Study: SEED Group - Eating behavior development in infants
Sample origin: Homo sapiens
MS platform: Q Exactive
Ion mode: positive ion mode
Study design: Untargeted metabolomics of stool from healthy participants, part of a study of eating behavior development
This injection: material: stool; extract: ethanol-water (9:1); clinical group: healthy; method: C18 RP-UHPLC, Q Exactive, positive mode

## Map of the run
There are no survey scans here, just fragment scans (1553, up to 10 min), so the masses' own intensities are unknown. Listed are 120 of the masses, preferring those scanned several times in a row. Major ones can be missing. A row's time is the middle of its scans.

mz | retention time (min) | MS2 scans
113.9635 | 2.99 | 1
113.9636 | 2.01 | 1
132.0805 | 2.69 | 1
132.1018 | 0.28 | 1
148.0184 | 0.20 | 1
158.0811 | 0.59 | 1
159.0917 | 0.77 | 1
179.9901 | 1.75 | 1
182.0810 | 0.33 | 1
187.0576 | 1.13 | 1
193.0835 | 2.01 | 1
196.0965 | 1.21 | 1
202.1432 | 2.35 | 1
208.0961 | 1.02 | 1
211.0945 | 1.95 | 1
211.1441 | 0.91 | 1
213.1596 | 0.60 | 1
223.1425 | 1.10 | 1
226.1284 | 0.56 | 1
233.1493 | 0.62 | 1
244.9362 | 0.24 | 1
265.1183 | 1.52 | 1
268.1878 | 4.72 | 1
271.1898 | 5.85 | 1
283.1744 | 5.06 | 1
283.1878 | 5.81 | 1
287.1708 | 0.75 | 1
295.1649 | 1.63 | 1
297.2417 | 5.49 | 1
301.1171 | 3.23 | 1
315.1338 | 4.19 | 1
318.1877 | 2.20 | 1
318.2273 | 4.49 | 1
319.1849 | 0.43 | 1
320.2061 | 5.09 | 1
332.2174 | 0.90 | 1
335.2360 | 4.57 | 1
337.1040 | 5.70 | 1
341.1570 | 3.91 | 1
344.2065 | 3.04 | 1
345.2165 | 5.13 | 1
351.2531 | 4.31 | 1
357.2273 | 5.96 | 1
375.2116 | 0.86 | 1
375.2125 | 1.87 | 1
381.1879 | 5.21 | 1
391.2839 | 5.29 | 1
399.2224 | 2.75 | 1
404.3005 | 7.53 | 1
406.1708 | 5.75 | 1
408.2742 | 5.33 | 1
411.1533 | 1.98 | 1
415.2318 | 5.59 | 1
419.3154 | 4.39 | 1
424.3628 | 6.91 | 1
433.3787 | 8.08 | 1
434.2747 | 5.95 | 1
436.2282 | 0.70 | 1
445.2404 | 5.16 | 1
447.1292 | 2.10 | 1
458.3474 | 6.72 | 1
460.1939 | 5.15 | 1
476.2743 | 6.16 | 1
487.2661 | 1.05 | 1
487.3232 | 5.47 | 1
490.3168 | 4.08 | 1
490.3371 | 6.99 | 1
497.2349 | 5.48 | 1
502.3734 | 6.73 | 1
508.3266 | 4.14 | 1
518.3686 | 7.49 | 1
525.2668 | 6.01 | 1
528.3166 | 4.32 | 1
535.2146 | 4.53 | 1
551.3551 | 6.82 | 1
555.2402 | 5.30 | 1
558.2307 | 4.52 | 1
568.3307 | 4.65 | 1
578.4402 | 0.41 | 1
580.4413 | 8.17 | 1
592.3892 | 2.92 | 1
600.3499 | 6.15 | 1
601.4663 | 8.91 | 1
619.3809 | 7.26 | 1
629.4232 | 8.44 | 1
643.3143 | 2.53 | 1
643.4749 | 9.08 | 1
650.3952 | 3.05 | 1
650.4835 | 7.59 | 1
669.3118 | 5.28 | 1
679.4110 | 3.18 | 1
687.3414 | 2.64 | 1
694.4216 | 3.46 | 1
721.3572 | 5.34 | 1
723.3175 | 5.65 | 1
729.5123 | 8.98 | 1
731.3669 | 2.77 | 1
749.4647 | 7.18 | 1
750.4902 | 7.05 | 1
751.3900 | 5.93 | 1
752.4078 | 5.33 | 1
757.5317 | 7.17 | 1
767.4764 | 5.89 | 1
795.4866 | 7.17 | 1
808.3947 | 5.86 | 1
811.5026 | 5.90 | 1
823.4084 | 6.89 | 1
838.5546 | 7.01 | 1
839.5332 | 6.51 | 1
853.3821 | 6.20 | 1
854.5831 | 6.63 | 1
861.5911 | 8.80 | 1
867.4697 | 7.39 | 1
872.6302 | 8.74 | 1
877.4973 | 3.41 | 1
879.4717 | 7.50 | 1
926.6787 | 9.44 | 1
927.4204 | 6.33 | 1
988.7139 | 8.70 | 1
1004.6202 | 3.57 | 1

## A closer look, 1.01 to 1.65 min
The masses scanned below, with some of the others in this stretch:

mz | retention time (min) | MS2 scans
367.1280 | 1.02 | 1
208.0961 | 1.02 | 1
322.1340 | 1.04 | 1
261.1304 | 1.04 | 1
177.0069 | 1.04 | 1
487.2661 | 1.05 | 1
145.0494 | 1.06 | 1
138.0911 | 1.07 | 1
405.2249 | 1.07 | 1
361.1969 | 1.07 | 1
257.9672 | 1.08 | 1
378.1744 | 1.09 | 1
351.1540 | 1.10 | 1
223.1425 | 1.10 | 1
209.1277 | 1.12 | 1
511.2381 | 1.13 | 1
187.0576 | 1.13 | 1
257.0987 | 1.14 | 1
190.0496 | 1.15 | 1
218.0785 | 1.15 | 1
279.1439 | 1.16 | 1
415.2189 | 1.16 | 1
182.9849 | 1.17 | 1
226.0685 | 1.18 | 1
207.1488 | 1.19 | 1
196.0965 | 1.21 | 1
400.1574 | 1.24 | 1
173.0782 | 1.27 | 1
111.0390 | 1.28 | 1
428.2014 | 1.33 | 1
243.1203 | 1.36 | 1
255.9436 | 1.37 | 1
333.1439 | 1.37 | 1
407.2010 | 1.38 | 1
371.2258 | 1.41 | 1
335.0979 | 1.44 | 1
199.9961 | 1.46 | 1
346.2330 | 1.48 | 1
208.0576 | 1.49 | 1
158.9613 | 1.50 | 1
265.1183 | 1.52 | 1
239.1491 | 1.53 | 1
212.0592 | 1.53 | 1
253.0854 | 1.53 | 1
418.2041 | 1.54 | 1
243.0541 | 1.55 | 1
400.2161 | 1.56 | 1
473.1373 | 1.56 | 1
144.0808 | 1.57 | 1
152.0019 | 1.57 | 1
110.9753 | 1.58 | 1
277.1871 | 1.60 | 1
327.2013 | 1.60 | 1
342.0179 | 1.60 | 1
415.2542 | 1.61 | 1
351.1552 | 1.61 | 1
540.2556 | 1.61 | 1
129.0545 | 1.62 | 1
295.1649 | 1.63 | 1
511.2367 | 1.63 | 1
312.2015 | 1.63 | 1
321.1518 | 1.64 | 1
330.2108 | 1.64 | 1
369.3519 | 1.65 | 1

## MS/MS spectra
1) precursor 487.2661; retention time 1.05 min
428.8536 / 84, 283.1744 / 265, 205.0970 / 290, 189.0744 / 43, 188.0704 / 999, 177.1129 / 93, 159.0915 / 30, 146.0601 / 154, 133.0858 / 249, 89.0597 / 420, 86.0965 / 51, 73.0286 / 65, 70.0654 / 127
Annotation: Fragments with one fitting formula: 89.0597 C4H9O2+, 86.0965 C5H12N+, 73.0286 C3H5O2+, 70.0654 C4H8N+.

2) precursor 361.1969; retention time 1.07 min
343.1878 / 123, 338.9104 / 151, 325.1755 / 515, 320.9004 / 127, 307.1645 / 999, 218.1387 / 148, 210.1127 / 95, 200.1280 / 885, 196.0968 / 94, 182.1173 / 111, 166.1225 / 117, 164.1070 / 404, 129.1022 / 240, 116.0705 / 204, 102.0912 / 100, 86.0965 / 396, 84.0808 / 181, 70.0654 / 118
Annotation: Ion C16H29N2O7+, likely [M+H]+ of C16H28N2O7; structure open. Estimated probability 0.75.
Fragment ions: 70.0654: C4H8N+; 84.0808: C5H10N+; 86.0965: C5H12N+; 102.0912: C5H12NO+; 116.0705: C5H10NO2+; 129.1022: C6H13N2O+; 164.1070: C10H14NO+; 166.1225: C10H16NO+; 182.1173: C10H16NO2+; 196.0968: C10H14NO3+; 200.1280: C10H18NO3+; 210.1127: C11H16NO3+; 218.1387: C10H20NO4+; 307.1645: C16H23N2O4+; 325.1755: C16H25N2O5+

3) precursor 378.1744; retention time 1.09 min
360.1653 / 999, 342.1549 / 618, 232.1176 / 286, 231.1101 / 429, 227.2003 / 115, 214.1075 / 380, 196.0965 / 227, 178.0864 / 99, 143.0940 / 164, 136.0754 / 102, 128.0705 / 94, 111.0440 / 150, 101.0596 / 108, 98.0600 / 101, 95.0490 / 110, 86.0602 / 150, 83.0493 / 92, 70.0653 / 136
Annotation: Ion C16H28NO9+, likely [M+H]+ of C16H27NO9; structure open. Estimated probability 0.81.
Fragment ions: 70.0653: C4H8N+; 83.0493: C5H7O+; 86.0602: C4H8NO+; 95.0490: C6H7O+; 98.0600: C5H8NO+; 101.0596: C5H9O2+; 111.0440: C6H7O2+; 128.0705: C6H10NO2+; 136.0754: C8H10NO+; 178.0864: C10H12NO2+; 196.0965: C10H14NO3+; 214.1075: C10H16NO4+; 227.2003: C14H27O2+; 232.1176: C10H18NO5+; 342.1549: C16H24NO7+; 360.1653: C16H26NO8+

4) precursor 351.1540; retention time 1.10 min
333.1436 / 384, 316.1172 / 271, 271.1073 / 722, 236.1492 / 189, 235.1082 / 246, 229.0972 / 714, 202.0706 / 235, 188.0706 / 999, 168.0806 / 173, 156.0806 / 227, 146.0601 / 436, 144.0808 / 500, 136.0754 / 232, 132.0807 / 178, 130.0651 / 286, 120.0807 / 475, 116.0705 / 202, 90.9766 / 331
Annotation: Ion C17H23N2O6+, likely [M+H]+ of C17H22N2O6; structure open. Estimated probability 0.95.
Fragment ions: 116.0705: C5H10NO2+; 120.0807: C8H10N+; 130.0651: C9H8N+; 132.0807: C9H10N+; 136.0754: C8H10NO+; 144.0808: C10H10N+; 146.0601: C9H8NO+; 156.0806: C11H10N+; 168.0806: C12H10N+; 188.0706: C11H10NO2+; 202.0706: C8H12NO5+; 229.0972: C13H13N2O2+; 235.1082: C12H15N2O3+; 271.1073: C15H15N2O3+; 316.1172: C17H18NO5+; 333.1436: C17H21N2O5+

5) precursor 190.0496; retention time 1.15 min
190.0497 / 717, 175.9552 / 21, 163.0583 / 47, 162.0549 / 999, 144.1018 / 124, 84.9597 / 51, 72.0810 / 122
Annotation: Ion C10H8NO3+, likely [M+H]+ of C10H7NO3; structure open. Estimated probability 0.97.
Fragment ions: 162.0549: C9H8NO2+; 190.0497: C10H8NO3+ (precursor)

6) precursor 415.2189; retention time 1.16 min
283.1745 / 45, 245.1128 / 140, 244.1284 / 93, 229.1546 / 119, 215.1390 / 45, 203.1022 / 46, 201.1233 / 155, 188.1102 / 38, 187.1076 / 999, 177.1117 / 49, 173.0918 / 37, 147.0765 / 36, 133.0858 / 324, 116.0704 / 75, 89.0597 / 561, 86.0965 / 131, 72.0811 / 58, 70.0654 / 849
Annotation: Ion C18H31N4O7+, likely [M+H]+ of C18H30N4O7; structure open. Estimated probability 0.91.
Fragment ions: 70.0654: C4H8N+; 72.0811: C4H10N+; 86.0965: C5H12N+; 89.0597: C4H9O2+; 116.0704: C5H10NO2+; 177.1117: C8H17O4+; 187.1076: C8H15N2O3+; 201.1233: C9H17N2O3+; 203.1022: C8H15N2O4+; 215.1390: C10H19N2O3+; 229.1546: C11H21N2O3+; 244.1284: C10H18N3O4+; 245.1128: C10H17N2O5+; 283.1745: C12H27O7+

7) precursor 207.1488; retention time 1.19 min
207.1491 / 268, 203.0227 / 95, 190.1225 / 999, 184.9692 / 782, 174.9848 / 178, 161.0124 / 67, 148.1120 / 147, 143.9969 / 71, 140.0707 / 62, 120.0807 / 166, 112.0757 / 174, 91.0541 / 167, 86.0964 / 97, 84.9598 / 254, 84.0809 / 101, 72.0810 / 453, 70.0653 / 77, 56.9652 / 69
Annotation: Ion C12H19N2O+, likely [M+H]+ of C12H18N2O; structure open. Estimated probability 0.95.
Chance of each structure for C12H18N2O [M+H]+: N-(4-aminobutyl)-2-phenylacetamide, NCCCCNC(=O)Cc1ccccc1 (in silico), p=19%; other, p=81%
Fragment ions: 70.0653: C4H8N+; 72.0810: C4H10N+; 84.0809: C5H10N+; 86.0964: C5H12N+; 91.0541: C7H7+; 112.0757: C6H10NO+; 120.0807: C8H10N+; 148.1120: C10H14N+; 190.1225: C12H16NO+; 207.1491: C12H19N2O+ (precursor)

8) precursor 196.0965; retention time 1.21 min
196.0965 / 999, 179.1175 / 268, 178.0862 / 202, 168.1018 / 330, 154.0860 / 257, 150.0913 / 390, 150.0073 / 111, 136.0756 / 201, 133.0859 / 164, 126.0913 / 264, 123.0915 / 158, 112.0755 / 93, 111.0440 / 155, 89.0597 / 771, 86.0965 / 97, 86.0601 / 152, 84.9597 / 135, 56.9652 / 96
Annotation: Composition C10H14NO3+; not identified further. Estimated probability 0.99.
Fragment ions: 86.0601: C4H8NO+; 89.0597: C4H9O2+; 111.0440: C6H7O2+; 112.0755: C6H10NO+; 126.0913: C7H12NO+; 136.0756: C8H10NO+; 150.0913: C9H12NO+; 154.0860: C8H12NO2+; 168.1018: C9H14NO2+; 178.0862: C10H12NO2+; 196.0965: C10H14NO3+ (precursor)

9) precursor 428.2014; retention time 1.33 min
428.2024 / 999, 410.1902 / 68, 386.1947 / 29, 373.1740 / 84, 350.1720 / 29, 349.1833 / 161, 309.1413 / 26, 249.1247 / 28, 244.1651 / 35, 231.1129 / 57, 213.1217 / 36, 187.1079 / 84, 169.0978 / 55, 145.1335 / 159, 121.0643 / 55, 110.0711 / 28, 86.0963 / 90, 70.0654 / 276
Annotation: Losses from the precursor: H2O to 410.1902. Fragments with one fitting formula: 145.1335 C7H17N2O+, 110.0711 C5H8N3+, 86.0963 C5H12N+, 70.0654 C4H8N+. Tentative formulas, best first: C19H30N3O8+, score 0.19.

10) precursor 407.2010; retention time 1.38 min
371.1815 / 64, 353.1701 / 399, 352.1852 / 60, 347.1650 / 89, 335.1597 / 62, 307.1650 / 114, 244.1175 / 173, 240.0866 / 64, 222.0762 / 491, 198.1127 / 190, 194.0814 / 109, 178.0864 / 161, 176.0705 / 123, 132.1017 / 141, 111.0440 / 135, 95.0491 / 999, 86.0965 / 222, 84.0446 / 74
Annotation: Ion C17H31N2O9+, likely [M+H]+ of C17H30N2O9; structure open. Estimated probability 0.75.
Fragment ions: 84.0446: C4H6NO+; 86.0965: C5H12N+; 95.0491: C6H7O+; 111.0440: C6H7O2+; 132.1017: C6H14NO2+; 176.0705: C10H10NO2+; 178.0864: C10H12NO2+; 194.0814: C10H12NO3+; 198.1127: C10H16NO3+; 222.0762: C11H12NO4+; 244.1175: C11H18NO5+; 307.1650: C16H23N2O4+; 335.1597: C17H23N2O5+; 353.1701: C17H25N2O6+; 371.1815: C17H27N2O7+

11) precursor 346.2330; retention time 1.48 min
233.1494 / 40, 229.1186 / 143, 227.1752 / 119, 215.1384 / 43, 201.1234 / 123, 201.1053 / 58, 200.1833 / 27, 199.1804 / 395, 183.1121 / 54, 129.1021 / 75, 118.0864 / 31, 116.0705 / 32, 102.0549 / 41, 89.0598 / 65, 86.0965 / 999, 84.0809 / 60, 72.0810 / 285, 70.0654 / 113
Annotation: Ion C16H32N3O5+, likely [M+H]+ of C16H31N3O5; structure open. Estimated probability 0.96. Class: Polypeptides.
Fragment ions: 70.0654: C4H8N+; 72.0810: C4H10N+; 84.0809: C5H10N+; 86.0965: C5H12N+; 89.0598: C4H9O2+; 102.0549: C4H8NO2+; 129.1021: C6H13N2O+; 183.1121: C9H15N2O2+; 199.1804: C11H23N2O+; 201.1234: C9H17N2O3+; 215.1384: C10H19N2O3+; 227.1752: C12H23N2O2+; 229.1186: C10H17N2O4+; 233.1494: C10H21N2O4+

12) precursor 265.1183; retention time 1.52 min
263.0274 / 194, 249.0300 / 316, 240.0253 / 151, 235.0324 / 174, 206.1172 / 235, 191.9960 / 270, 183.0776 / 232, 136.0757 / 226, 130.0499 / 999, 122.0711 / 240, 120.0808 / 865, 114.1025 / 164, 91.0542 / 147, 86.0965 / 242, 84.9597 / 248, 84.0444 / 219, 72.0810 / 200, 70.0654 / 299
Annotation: [M+H]+ of C13H16N2O4; best candidate, uncertain: Phenylacetylglutamine, NC(=O)CCC(NC(=O)Cc1ccccc1)C(=O)O. Estimated probability 0.58.
Chance of each structure for C13H16N2O4 [M+H]+: Phenylacetylglutamine, NC(=O)CCC(NC(=O)Cc1ccccc1)C(=O)O, p=58%; other, p=42%
Fragment ions: 70.0654: C4H8N+; 72.0810: C4H10N+; 84.0444: C4H6NO+; 86.0965: C5H12N+; 91.0542: C7H7+; 120.0808: C8H10N+; 130.0499: C5H8NO3+; 136.0757: C8H10NO+; 206.1172: C12H16NO2+

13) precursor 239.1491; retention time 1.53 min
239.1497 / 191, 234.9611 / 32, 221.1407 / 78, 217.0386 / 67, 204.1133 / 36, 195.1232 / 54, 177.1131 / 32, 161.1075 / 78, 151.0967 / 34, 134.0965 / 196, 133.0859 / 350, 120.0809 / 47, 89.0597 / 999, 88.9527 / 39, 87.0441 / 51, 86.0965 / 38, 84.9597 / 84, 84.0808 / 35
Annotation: [M+H]+ of C10H22O6; probably pentaethylene glycol, OCCOCCOCCOCCOCCO or a near isomer. Estimated probability 0.75.
Chance of each structure for C10H22O6 [M+H]+: pentaethylene glycol, OCCOCCOCCOCCOCCO, p=43%; 4-[2-[2-(2-hydroxyethoxy)ethoxy]ethoxy]butane-1,3-diol, OCCOCCOCCOCC(O)CCO, p=6%; 2-[2-[1-[2-(2-hydroxyethoxy)ethoxy]ethoxy]ethoxy]ethanol, CC(OCCOCCO)OCCOCCO, p=3%; other, p=48%
Fragment ions: 87.0441: C4H7O2+; 89.0597: C4H9O2+; 195.1232: C8H19O5+; 239.1497: C10H23O6+ (precursor)

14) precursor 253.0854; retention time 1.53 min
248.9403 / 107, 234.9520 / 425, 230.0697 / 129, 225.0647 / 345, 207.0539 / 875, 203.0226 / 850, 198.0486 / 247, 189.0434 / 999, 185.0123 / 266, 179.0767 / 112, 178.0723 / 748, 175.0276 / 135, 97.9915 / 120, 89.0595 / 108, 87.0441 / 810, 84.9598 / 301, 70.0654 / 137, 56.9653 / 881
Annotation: Likely calcium adduct ion: CaC10H17N2O3+. Estimated probability 0.61.

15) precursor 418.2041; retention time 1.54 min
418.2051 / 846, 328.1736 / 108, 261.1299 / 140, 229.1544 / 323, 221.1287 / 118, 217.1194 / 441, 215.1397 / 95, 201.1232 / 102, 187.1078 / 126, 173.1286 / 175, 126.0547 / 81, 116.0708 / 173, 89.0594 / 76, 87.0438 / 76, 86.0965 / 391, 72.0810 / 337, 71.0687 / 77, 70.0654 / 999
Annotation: Fragments with one fitting formula: 173.1286 C8H17N2O2+, 126.0547 C6H8NO2+, 116.0708 C5H10NO2+, 89.0594 C4H9O2+, 87.0438 C4H7O2+, 86.0965 C5H12N+, 72.0810 C4H10N+, 70.0654 C4H8N+.

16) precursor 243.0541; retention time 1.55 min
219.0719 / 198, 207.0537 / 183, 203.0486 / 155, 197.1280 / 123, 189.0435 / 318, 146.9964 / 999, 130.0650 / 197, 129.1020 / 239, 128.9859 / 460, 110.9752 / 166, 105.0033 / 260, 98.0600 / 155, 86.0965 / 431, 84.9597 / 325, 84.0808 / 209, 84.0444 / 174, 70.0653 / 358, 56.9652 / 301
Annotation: Fragments with one fitting formula: 130.0650 C9H8N+, 98.0600 C5H8NO+, 84.0808 C5H10N+, 84.0444 C4H6NO+, 70.0653 C4H8N+.

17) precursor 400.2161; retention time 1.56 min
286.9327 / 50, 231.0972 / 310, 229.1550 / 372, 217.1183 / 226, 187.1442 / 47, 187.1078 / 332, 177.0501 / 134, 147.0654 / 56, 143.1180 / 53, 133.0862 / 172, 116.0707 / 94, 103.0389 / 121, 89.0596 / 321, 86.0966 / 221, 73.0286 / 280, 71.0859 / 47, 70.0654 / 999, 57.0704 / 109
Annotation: Tentative composition C16H34NO10+. A better scan would help confirm this. Estimated probability 0.59.
Fragment ions: 57.0704: C4H9+; 71.0859: C5H11+; 73.0286: C3H5O2+; 89.0596: C4H9O2+; 103.0389: C4H7O3+; 147.0654: C6H11O4+

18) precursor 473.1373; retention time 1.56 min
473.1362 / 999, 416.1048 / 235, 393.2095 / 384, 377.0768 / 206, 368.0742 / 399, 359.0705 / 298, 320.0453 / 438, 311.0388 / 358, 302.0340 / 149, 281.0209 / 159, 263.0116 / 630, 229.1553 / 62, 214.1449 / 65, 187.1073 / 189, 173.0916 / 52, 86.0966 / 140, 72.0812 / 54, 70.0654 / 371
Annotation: Fragments with one fitting formula: 173.0916 C7H13N2O3+, 86.0966 C5H12N+, 72.0812 C4H10N+, 70.0654 C4H8N+.

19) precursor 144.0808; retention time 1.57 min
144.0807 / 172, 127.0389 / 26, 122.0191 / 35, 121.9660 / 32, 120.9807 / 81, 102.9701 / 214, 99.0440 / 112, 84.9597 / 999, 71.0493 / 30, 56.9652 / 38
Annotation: Tentative composition C10H10N+. Much of the strong signal is not assigned to this ion.

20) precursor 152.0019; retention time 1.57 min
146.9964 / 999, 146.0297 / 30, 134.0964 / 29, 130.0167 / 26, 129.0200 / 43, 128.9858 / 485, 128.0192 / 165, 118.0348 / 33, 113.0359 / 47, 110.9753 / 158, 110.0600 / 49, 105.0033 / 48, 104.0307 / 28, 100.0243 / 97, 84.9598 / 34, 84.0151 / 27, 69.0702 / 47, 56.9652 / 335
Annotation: Likely metal adduct ion. Estimated probability 0.70.

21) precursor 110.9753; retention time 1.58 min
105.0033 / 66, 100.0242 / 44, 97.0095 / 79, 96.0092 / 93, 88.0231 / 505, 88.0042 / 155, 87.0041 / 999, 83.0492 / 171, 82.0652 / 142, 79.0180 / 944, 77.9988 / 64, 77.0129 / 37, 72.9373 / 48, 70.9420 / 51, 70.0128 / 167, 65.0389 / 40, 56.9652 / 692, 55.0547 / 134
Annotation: Unknown.

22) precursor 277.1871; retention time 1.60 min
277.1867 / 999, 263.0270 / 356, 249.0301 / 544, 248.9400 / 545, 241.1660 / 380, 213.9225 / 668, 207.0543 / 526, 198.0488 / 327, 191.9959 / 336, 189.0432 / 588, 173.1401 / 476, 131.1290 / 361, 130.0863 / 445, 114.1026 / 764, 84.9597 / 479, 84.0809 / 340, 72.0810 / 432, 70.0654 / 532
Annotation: Losses from the precursor: 2 H2O to 241.1660, C6H10O4 to 131.1290. Fragments with one fitting formula: 131.1290 C5H15N4+, 130.0863 C6H12NO2+, 114.1026 C5H12N3+, 84.0809 C5H10N+, 72.0810 C4H10N+, 70.0654 C4H8N+.

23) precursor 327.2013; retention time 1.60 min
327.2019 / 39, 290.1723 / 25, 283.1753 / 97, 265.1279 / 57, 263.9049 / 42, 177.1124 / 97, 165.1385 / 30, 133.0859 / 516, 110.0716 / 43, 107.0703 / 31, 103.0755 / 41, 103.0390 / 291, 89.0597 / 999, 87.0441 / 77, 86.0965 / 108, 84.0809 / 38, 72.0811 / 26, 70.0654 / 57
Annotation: Fragments with one fitting formula: 103.0390 C4H7O3+, 89.0597 C4H9O2+, 87.0441 C4H7O2+, 86.0965 C5H12N+, 70.0654 C4H8N+.

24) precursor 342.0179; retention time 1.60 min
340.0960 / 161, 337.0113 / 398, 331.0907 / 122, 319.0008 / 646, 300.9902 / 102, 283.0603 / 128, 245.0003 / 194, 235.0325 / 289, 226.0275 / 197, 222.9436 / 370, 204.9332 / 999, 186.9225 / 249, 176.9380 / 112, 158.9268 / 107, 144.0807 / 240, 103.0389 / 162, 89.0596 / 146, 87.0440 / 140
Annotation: Fragments with one fitting formula: 103.0389 C4H7O3+, 89.0596 C4H9O2+, 87.0440 C4H7O2+.

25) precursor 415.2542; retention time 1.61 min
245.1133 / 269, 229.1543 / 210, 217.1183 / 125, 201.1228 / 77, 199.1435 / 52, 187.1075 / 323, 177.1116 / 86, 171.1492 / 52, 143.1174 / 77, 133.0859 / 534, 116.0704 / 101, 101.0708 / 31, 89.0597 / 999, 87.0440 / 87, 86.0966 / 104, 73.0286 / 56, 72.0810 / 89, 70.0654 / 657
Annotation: Fragments with one fitting formula: 171.1492 C9H19N2O+, 116.0704 C5H10NO2+, 89.0597 C4H9O2+, 87.0440 C4H7O2+, 86.0966 C5H12N+, 73.0286 C3H5O2+, 72.0810 C4H10N+, 70.0654 C4H8N+. Tentative formulas, best first: C19H35N4O6+, score 0.20.

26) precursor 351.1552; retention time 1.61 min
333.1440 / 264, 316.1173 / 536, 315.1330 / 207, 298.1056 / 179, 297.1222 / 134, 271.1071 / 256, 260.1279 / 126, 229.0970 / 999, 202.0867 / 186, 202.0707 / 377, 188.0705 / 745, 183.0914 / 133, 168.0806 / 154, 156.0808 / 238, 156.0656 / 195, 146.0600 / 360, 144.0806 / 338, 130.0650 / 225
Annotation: Ion C17H23N2O6+, likely [M+H]+ of C17H22N2O6; structure open. Estimated probability 0.99.
Fragment ions: 130.0650: C9H8N+; 144.0806: C10H10N+; 146.0600: C9H8NO+; 156.0656: C7H10NO3+; 156.0808: C11H10N+; 168.0806: C12H10N+; 183.0914: C12H11N2+; 188.0705: C11H10NO2+; 202.0707: C8H12NO5+; 202.0867: C12H12NO2+; 229.0970: C13H13N2O2+; 260.1279: C15H18NO3+; 271.1071: C15H15N2O3+; 297.1222: C17H17N2O3+; 315.1330: C17H19N2O4+; 316.1173: C17H18NO5+; 333.1440: C17H21N2O5+

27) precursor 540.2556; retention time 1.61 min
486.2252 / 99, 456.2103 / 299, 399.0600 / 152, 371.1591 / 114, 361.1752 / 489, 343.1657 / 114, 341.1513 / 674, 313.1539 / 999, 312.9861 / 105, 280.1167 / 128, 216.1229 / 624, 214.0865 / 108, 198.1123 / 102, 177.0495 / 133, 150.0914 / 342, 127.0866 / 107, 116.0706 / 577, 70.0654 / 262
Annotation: Ion C25H38N3O10+, likely [M+H]+ of C25H37N3O10; structure open. Estimated probability 0.86.
Chance of each structure for C25H37N3O10 [M+H]+: CC(C)C(NCC(=O)C(O)C(O)C(O)CO)C(=O)NC(Cc1ccc(O)cc1)C(=O)N1CCCC1C(=O)O (in silico), p=11%; CC(C)C(NC(=O)C(Cc1ccc(O)cc1)NCC(=O)C(O)C(O)C(O)CO)C(=O)N1CCCC1C(=O)O (in silico), p=6%; other, p=83%
Fragment ions: 70.0654: C4H8N+; 116.0706: C5H10NO2+; 127.0866: C6H11N2O+; 150.0914: C9H12NO+; 198.1123: C10H16NO3+; 214.0865: C13H12NO2+; 216.1229: C10H18NO4+; 313.1539: C18H21N2O3+; 343.1657: C19H23N2O4+; 361.1752: C19H25N2O5+; 456.2103: C21H32N2O9+•; 486.2252: C25H32N3O7+

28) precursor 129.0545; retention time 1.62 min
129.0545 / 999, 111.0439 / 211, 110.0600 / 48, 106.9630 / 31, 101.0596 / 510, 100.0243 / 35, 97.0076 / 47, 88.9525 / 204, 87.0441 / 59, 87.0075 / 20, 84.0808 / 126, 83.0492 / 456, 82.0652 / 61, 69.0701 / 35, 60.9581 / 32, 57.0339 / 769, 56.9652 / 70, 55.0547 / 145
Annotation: Losses from the precursor: H2O to 111.0439, CO to 101.0596, CH2O2 to 83.0492, C2H2O3 to 55.0547. Fragments with one fitting formula: 111.0439 C6H7O2+, 101.0596 C5H9O2+, 87.0441 C4H7O2+, 83.0492 C5H7O+, 57.0339 C3H5O+, 55.0547 C4H7+.

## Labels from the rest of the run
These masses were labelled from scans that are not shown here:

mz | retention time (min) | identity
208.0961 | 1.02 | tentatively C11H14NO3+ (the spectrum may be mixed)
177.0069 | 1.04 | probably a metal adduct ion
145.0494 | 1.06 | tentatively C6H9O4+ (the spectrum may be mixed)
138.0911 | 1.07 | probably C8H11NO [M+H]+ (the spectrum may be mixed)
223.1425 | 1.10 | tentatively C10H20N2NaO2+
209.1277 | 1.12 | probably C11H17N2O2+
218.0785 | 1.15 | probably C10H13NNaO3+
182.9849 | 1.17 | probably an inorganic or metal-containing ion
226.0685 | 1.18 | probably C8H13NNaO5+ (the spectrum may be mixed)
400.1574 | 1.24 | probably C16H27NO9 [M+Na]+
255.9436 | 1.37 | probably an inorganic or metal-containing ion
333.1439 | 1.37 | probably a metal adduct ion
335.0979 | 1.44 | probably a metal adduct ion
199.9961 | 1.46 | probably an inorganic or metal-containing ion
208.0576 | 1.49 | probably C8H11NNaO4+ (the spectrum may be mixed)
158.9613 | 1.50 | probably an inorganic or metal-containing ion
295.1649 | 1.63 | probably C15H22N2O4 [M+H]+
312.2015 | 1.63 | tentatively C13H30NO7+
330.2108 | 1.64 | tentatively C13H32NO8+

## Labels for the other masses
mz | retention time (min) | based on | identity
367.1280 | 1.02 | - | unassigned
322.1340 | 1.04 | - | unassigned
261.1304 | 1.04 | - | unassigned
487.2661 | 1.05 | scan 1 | unassigned
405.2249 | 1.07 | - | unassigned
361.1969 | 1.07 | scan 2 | probably C16H28N2O7 [M+H]+
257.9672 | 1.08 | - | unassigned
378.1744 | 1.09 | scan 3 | probably C16H27NO9 [M+H]+
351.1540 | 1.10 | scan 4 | probably C17H22N2O6 [M+H]+
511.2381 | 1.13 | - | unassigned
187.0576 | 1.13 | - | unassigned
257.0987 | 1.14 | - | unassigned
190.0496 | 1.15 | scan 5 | probably C10H7NO3 [M+H]+
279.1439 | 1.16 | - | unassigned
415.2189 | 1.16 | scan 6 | probably C18H30N4O7 [M+H]+
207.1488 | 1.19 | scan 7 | probably C12H18N2O [M+H]+
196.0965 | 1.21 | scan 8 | C10H14NO3+
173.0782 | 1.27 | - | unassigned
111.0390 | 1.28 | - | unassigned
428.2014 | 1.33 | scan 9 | unassigned
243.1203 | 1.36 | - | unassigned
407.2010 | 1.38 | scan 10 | probably C17H30N2O9 [M+H]+
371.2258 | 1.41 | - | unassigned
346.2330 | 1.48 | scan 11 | probably C16H31N3O5 [M+H]+
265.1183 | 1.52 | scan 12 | tentatively Phenylacetylglutamine, C13H16N2O4 [M+H]+
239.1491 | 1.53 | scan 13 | likely pentaethylene glycol or an isomer, C10H22O6 [M+H]+, usually a lab contaminant
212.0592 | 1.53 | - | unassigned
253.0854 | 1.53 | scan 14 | probably a calcium adduct ion
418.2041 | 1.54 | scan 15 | unassigned
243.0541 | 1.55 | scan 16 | unassigned
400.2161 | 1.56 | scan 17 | tentatively C16H34NO10+
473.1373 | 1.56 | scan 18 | unassigned
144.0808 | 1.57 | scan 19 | tentatively C10H10N+ (the spectrum may be mixed)
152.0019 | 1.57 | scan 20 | probably a metal adduct ion
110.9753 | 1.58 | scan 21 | unassigned
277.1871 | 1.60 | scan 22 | unassigned
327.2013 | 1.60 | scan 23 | unassigned
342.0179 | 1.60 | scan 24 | unassigned
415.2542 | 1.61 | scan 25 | unassigned
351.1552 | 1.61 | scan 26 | probably C17H22N2O6 [M+H]+
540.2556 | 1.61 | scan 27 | probably C25H37N3O10 [M+H]+
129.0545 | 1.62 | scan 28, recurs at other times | unassigned (perhaps background, or a peak's tail)
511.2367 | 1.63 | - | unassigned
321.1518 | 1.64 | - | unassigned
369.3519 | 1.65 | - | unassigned